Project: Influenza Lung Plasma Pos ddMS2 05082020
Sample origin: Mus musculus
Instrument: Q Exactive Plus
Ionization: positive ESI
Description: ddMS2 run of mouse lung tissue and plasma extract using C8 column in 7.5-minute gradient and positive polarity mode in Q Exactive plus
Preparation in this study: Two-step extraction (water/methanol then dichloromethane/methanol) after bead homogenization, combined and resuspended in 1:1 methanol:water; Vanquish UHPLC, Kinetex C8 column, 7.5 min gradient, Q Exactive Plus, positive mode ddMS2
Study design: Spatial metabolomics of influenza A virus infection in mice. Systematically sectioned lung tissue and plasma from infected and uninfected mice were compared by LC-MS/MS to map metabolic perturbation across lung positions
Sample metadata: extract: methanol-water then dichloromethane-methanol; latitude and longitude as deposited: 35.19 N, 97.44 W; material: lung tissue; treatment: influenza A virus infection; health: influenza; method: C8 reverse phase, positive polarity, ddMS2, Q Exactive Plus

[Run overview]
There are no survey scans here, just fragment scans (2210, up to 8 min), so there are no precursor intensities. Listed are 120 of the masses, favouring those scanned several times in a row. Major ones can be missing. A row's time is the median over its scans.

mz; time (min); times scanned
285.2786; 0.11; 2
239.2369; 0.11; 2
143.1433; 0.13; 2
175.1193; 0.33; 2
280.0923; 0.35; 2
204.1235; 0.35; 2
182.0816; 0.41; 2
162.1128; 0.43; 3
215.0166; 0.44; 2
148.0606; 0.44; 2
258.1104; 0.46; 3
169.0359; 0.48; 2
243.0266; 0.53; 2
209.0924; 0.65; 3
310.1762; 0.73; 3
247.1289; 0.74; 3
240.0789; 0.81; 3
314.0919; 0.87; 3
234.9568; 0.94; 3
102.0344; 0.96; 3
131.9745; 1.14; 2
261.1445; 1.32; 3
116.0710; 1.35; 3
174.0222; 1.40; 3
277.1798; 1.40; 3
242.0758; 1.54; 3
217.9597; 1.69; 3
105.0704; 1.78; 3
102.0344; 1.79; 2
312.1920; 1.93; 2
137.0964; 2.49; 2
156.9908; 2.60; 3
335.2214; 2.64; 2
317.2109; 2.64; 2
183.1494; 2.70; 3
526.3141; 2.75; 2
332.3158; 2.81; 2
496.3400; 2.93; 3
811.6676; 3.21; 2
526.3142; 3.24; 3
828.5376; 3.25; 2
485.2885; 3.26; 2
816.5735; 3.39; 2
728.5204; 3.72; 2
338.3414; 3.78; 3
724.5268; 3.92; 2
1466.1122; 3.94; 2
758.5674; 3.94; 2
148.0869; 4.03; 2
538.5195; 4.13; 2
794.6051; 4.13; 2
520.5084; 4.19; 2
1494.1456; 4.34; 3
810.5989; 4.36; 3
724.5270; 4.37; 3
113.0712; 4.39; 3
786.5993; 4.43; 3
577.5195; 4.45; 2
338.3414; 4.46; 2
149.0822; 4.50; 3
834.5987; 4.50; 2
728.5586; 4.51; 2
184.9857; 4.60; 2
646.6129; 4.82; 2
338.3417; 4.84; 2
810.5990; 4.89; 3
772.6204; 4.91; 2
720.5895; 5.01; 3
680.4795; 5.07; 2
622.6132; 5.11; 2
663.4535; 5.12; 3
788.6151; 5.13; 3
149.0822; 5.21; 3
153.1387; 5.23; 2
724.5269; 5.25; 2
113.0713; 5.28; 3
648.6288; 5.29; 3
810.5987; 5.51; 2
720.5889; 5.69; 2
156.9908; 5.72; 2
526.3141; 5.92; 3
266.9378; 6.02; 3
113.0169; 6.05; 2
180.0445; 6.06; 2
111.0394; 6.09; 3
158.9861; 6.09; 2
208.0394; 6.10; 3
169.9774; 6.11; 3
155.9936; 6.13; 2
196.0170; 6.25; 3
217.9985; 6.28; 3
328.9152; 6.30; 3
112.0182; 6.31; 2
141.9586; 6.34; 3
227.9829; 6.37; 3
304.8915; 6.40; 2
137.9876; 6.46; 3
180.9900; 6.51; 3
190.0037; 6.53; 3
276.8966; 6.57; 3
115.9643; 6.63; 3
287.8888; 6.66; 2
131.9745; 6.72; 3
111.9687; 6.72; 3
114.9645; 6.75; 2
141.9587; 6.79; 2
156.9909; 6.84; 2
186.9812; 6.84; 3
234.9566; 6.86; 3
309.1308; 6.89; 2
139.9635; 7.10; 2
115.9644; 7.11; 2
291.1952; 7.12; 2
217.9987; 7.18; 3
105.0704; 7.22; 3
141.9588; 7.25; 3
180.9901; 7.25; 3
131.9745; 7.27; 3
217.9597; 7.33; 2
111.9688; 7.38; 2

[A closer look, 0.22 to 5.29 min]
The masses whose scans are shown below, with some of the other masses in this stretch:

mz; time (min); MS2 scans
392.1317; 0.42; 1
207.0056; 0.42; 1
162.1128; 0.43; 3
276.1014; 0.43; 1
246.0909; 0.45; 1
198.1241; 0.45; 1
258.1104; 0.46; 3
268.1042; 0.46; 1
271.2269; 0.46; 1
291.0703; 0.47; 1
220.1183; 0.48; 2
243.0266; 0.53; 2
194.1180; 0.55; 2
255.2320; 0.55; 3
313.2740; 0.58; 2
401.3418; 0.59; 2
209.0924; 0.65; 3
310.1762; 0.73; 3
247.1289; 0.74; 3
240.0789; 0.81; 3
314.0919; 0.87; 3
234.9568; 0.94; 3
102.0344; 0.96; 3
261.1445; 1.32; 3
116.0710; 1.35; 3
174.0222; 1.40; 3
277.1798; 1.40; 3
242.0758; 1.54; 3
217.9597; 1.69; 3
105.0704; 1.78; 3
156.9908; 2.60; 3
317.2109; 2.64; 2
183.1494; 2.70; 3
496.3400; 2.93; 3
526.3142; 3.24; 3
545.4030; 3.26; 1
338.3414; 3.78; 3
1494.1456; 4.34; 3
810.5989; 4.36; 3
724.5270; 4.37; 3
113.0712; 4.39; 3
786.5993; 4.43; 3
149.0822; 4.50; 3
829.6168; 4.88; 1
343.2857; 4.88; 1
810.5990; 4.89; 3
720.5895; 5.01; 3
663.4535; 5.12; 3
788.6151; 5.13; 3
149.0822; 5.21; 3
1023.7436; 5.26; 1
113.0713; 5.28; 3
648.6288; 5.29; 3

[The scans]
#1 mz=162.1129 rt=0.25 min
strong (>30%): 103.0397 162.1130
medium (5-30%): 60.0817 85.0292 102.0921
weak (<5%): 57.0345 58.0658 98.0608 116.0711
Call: Composition C7H16NO3+; not identified further. Confidence 1.00.
Fragment ions:
- 162.1130 = precursor
- 103.0397 = C4H7O3+
- 102.0921 = C5H12NO+
- 85.0292 = C4H5O2+
- 60.0817 = C3H10N+

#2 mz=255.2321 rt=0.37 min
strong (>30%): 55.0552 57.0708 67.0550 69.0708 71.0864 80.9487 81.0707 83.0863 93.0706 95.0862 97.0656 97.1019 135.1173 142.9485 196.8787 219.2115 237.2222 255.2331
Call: Composition C16H31O2+; not identified further. Confidence 1.00. Class: Fatty Acyls.
Fragment ions:
- 255.2331 = precursor
- 237.2222 = C16H29O+
- 219.2115 = C16H27+
- 135.1173 = C10H15+
- 97.1019 = C7H13+
- 97.0656 = C6H9O+
- 95.0862 = C7H11+
- 93.0706 = C7H9+
- 83.0863 = C6H11+
- 81.0707 = C6H9+
- 71.0864 = C5H11+
- 69.0708 = C5H9+
- 67.0550 = C5H7+
- 57.0708 = C4H9+
- 55.0552 = C4H7+

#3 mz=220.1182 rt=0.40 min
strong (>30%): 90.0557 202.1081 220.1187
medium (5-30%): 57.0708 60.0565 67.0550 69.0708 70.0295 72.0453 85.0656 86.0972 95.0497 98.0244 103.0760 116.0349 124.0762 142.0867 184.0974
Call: Neutral formula C9H17NO5 ([M+H]+); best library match pantothenic acid, SMILES CC(C)(CO)C(O)C(=O)NCCC(=O)O.
Fragment ions:
- 220.1187 = precursor
- 202.1081 = C9H16NO4+
- 184.0974 = C9H14NO3+
- 142.0867 = C7H12NO2+
- 124.0762 = C7H10NO+
- 116.0349 = C4H6NO3+ (piece *C(=O)NCCC(=O)O)
- 103.0760 = C5H11O2+ (piece *C(O)C(C)(C)CO)
- 98.0244 = C4H4NO2+
- 95.0497 = C6H7O+
- 90.0557 = C3H8NO2+
- 86.0972 = C5H12N+
- 85.0656 = C5H9O+
- 72.0453 = C3H6NO+
- 70.0295 = C3H4NO+
- 69.0708 = C5H9+
- 67.0550 = C5H7+
- 57.0708 = C4H9+

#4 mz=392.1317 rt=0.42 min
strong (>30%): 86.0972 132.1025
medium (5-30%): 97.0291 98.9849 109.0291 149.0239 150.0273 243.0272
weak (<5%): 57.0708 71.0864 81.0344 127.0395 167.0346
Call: Fragments with one fitting formula: 109.0291 C6H5O2+, 97.0291 C5H5O2+, 86.0972 C5H12N+. Often a marker: 86.0972 (leucine or isoleucine immonium); isomers are possible. Tentative formulas, best first: C17H23NNaO8+ 0.19.

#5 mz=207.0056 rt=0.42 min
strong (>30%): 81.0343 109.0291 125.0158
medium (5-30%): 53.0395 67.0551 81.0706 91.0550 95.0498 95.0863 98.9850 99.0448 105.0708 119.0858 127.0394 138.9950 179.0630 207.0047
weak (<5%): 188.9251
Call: Tentative composition C6H8O6P+. Another ion of the same compound would help confirm this. Confidence 0.67.
Fragment ions:
- 207.0047 = precursor
- 127.0394 = C6H7O3+
- 109.0291 = C6H5O2+
- 99.0448 = C5H7O2+
- 98.9850 = H4O4P+
- 95.0498 = C6H7O+
- 81.0343 = C5H5O+
- 67.0551 = C5H7+
- 53.0395 = C4H5+

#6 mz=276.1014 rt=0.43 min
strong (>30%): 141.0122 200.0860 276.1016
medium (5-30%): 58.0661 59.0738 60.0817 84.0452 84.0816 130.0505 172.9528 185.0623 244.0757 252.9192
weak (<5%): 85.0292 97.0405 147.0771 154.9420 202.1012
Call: Mass differences fit CH4O to 244.0757. Tentative formulas, best first: C10H18N3O4S+ 0.65. If right, neutral C10H17N3O4S, [M+H]+. Under C10H18N3O4S+: assigned ions: 244.0757 C9H14N3O3S+, 200.0860 C8H14N3OS+, 141.0122 C5H5N2OS+, 130.0505 C5H8NO3+, 84.0816 C5H10N+, 84.0452 C4H6NO+, 60.0817 C3H10N+, 58.0661 C3H8N+.

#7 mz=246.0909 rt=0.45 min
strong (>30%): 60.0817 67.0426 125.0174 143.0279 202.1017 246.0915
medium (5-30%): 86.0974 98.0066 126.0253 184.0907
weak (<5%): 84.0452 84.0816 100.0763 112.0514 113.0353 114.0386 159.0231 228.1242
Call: Likely formula C9H16N3O3S ([M]+, ion C9H16N3O3S+). Confidence 0.81. Class: Carboxylic acids and derivatives.
Ranked candidates:
- C[N+](C)(C)C(C(=O)[O-])C(O)c1c[nH]c(=S)[nH]1 as [M+H]+: 27%
- C[N+](C)(C)C(Cc1cnc(SO)[nH]1)C(=O)O as [M]+: 21%
- not listed: 52%
Fragment ions:
- 246.0915 = precursor
- 202.1017 = C8H16N3OS+
- 184.0907 = C8H14N3S+
- 143.0279 = C5H7N2OS+
- 125.0174 = C5H5N2S+
- 98.0066 = C4H4NS+
- 86.0974 = C5H12N+
- 60.0817 = C3H10N+

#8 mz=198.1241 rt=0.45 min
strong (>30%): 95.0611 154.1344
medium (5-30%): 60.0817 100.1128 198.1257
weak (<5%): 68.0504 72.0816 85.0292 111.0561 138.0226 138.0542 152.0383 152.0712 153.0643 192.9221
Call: [M+H]+ of C9H15N3O2; best candidate, uncertain: Hercynine, C[N+](C)(C)C(Cc1cnc[nH]1)C(=O)[O-]. Confidence 0.69. Class: Carboxylic acids and derivatives.
Ranked candidates for C9H15N3O2 [M+H]+:
- Hercynine, C[N+](C)(C)C(Cc1cnc[nH]1)C(=O)[O-]: 69%
- not listed: 31%
Fragment ions:
- 198.1257 = precursor
- 154.1344 = C8H16N3+
- 100.1128 = C6H14N+
- 95.0611 = C5H7N2+
- 68.0504 = C4H6N+
- 60.0817 = C3H10N+

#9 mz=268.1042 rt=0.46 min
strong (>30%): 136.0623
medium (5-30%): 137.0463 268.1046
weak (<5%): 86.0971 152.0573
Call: [M+H]+ of C10H13N5O4, probably Adenosine, Nc1ncnc2c1ncn2C1OC(CO)C(O)C1O. Confidence 0.83.
Ranked candidates for C10H13N5O4 [M+H]+:
- Adenosine, Nc1ncnc2c1ncn2C1OC(CO)C(O)C1O: 83%
- not listed: 17%
Fragment ions:
- 268.1046 = precursor
- 152.0573 = C5H6N5O+
- 137.0463 = C5H5N4O+
- 136.0623 = C5H6N5+ protonated adenine

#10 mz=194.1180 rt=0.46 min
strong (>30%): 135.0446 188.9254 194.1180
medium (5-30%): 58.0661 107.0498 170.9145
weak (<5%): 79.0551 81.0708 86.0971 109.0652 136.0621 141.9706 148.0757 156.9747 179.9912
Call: Tentatively (4-carboxyphenyl)methyl-trimethylazanium, C[N+](C)(C)Cc1ccc(C(=O)O)cc1 or a related isomer (C11H16NO2, [M]+). Confidence 0.51.
Ranked candidates for C11H16NO2 [M]+:
- (4-carboxyphenyl)methyl-trimethylazanium, C[N+](C)(C)Cc1ccc(C(=O)O)cc1: 45%
- (3-carboxyphenyl)methyl-trimethylazanium, C[N+](C)(C)Cc1cccc(C(=O)O)c1: 3%
- not listed: 52%
Fragment ions:
- 194.1180 = precursor
- 135.0446 = C8H7O2+
- 107.0498 = C7H7O+
- 58.0661 = C3H8N+

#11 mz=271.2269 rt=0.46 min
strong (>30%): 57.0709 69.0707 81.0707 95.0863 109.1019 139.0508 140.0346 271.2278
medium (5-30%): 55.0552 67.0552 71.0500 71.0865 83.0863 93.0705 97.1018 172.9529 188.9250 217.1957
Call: Tentative composition C16H31O3+. A better scan would help confirm this. Confidence 0.74.
Fragment ions:
- 271.2278 = precursor
- 217.1957 = C16H25+
- 109.1019 = C8H13+
- 97.1018 = C7H13+
- 95.0863 = C7H11+
- 93.0705 = C7H9+
- 83.0863 = C6H11+
- 81.0707 = C6H9+
- 71.0865 = C5H11+
- 71.0500 = C4H7O+
- 69.0707 = C5H9+
- 67.0552 = C5H7+
- 57.0709 = C4H9+
- 55.0552 = C4H7+

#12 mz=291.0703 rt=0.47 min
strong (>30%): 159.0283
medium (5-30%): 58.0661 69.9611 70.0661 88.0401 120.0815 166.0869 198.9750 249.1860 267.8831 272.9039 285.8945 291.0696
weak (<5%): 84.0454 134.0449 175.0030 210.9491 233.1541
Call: [M+Na]+ of C10H12N4O5, probably Inosine, O=c1nc[nH]c2c1ncn2C1OC(CO)C(O)C1O. Confidence 0.74.
Ranked candidates for C10H12N4O5 [M+Na]+:
- Inosine, O=c1nc[nH]c2c1ncn2C1OC(CO)C(O)C1O: 74%
- Allopurinol riboside, OCC1OC(n2ncc3c(O)ncnc32)C(O)C1O: 4%
- not listed: 22%
Fragment ions:
- 291.0696 = precursor
- 166.0869 = C9H12NO2+
- 159.0283 = C5H4N4NaO+
- 120.0815 = C8H10N+
- 88.0401 = C3H6NO2+
- 70.0661 = C4H8N+
- 58.0661 = C3H8N+

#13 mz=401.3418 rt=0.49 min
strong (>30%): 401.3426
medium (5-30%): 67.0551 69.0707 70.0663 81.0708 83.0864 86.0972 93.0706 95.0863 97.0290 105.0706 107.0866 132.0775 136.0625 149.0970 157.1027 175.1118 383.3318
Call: Fragments with one fitting formula: 157.1027 C12H13+, 149.0970 C10H13O+, 136.0625 C5H6N5+, 107.0866 C8H11+, 105.0706 C8H9+, 97.0290 C5H5O2+, 95.0863 C7H11+, 93.0706 C7H9+, 86.0972 C5H12N+, 83.0864 C6H11+, 81.0708 C6H9+, 70.0663 C4H8N+, 69.0707 C5H9+, 67.0551 C5H7+. Often a marker: 136.0625 (protonated adenine), 86.0972 (leucine or isoleucine immonium), 70.0663 (proline immonium); isomers are possible.

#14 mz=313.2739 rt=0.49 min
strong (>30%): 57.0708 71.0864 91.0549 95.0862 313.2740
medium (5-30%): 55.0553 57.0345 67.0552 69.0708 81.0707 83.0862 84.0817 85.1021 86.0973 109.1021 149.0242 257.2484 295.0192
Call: Fragments with one fitting formula: 109.1021 C8H13+, 95.0862 C7H11+, 91.0549 C7H7+, 86.0973 C5H12N+, 85.1021 C6H13+, 84.0817 C5H10N+, 83.0862 C6H11+, 81.0707 C6H9+, 71.0864 C5H11+, 69.0708 C5H9+, 67.0552 C5H7+, 57.0708 C4H9+, 57.0345 C3H5O+, 55.0553 C4H7+. Often a marker: 91.0549 (benzyl or tropylium), 86.0973 (leucine or isoleucine immonium); isomers are possible.

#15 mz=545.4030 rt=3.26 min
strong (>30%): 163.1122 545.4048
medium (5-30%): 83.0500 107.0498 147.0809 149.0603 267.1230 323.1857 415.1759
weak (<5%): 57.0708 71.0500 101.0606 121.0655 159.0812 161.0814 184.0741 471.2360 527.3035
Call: Tentative composition C28H58NaO8+. Another ion of the same compound would help confirm this. Confidence 0.66.
Fragment ions:
- 545.4048 = precursor
- 163.1122 = C11H15O+
- 161.0814 = C7H13O4+
- 159.0812 = C11H11O+
- 149.0603 = C9H9O2+
- 147.0809 = C10H11O+
- 121.0655 = C8H9O+
- 107.0498 = C7H7O+
- 101.0606 = C5H9O2+
- 83.0500 = C5H7O+
- 71.0500 = C4H7O+
- 57.0708 = C4H9+

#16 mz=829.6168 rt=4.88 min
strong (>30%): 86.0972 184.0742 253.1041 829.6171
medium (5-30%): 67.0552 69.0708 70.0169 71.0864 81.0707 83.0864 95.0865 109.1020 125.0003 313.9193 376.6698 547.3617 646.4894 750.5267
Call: Fragments with one fitting formula: 109.1020 C8H13+, 95.0865 C7H11+, 86.0972 C5H12N+, 83.0864 C6H11+, 81.0707 C6H9+, 71.0864 C5H11+, 69.0708 C5H9+, 67.0552 C5H7+.

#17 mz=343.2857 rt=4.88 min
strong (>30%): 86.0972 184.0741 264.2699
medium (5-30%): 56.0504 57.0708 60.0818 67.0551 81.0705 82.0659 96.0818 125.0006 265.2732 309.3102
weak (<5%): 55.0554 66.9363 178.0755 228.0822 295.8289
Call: Fragments with one fitting formula: 96.0818 C6H10N+, 86.0972 C5H12N+, 82.0659 C5H8N+, 81.0705 C6H9+, 67.0551 C5H7+, 60.0818 C3H10N+, 57.0708 C4H9+, 56.0504 C3H6N+.

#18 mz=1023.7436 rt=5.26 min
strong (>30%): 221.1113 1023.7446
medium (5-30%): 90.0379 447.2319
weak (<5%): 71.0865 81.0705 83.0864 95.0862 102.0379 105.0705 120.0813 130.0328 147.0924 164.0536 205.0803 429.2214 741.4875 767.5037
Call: Fragments with one fitting formula: 83.0864 C6H11+, 81.0705 C6H9+.

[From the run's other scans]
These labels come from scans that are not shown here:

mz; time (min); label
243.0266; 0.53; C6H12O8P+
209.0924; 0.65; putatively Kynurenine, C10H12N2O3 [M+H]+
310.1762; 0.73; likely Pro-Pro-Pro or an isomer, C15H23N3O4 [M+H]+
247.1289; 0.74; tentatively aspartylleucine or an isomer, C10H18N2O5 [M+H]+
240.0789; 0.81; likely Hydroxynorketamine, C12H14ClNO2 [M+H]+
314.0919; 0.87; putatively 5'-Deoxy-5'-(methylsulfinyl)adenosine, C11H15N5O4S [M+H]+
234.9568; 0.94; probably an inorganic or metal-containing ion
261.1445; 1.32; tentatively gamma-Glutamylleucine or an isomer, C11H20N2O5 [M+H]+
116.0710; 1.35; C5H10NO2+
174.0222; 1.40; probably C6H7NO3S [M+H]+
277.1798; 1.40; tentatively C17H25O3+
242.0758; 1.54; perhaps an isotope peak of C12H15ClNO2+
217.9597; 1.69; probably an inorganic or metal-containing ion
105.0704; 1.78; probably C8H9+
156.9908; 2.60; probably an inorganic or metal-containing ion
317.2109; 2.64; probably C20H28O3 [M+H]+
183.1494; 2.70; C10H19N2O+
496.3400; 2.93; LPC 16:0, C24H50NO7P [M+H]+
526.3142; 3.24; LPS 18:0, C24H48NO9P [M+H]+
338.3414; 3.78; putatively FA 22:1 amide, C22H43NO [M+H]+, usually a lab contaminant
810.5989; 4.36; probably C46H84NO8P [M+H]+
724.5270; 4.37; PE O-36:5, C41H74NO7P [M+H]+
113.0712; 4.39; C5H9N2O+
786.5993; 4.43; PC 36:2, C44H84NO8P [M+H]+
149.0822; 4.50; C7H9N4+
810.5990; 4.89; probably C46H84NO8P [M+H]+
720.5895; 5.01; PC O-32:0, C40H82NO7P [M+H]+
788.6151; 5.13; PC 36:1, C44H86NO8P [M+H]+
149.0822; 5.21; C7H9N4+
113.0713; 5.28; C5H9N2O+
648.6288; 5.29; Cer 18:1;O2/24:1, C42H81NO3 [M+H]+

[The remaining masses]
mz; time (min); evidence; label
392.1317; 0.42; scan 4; unlabelled
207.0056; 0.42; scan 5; tentatively C6H8O6P+
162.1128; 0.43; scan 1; C7H16NO3+
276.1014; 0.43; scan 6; unlabelled
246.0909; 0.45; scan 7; probably C9H16N3O3S [M]+
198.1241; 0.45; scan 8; tentatively Hercynine, C9H15N3O2 [M+H]+
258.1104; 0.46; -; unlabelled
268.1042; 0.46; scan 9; likely Adenosine, C10H13N5O4 [M+H]+
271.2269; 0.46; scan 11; tentatively C16H31O3+
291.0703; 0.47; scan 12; likely Inosine, C10H12N4O5 [M+Na]+
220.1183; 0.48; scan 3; putatively pantothenic acid, C9H17NO5 [M+H]+
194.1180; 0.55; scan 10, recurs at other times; tentatively (4-carboxyphenyl)methyl-trimethylazanium or an isomer, C11H16NO2 [M]+, usually a lab contaminant (perhaps background, or a peak's tail)
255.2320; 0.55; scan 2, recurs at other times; C16H31O2+ (perhaps background, or a peak's tail)
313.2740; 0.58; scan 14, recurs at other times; unlabelled (perhaps background, or a peak's tail)
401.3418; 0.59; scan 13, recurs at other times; unlabelled (perhaps background, or a peak's tail)
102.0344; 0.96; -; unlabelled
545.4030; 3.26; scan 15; tentatively C28H58NaO8+
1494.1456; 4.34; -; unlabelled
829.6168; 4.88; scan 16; unlabelled
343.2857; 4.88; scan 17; unlabelled
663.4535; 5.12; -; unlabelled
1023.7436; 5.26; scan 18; unlabelled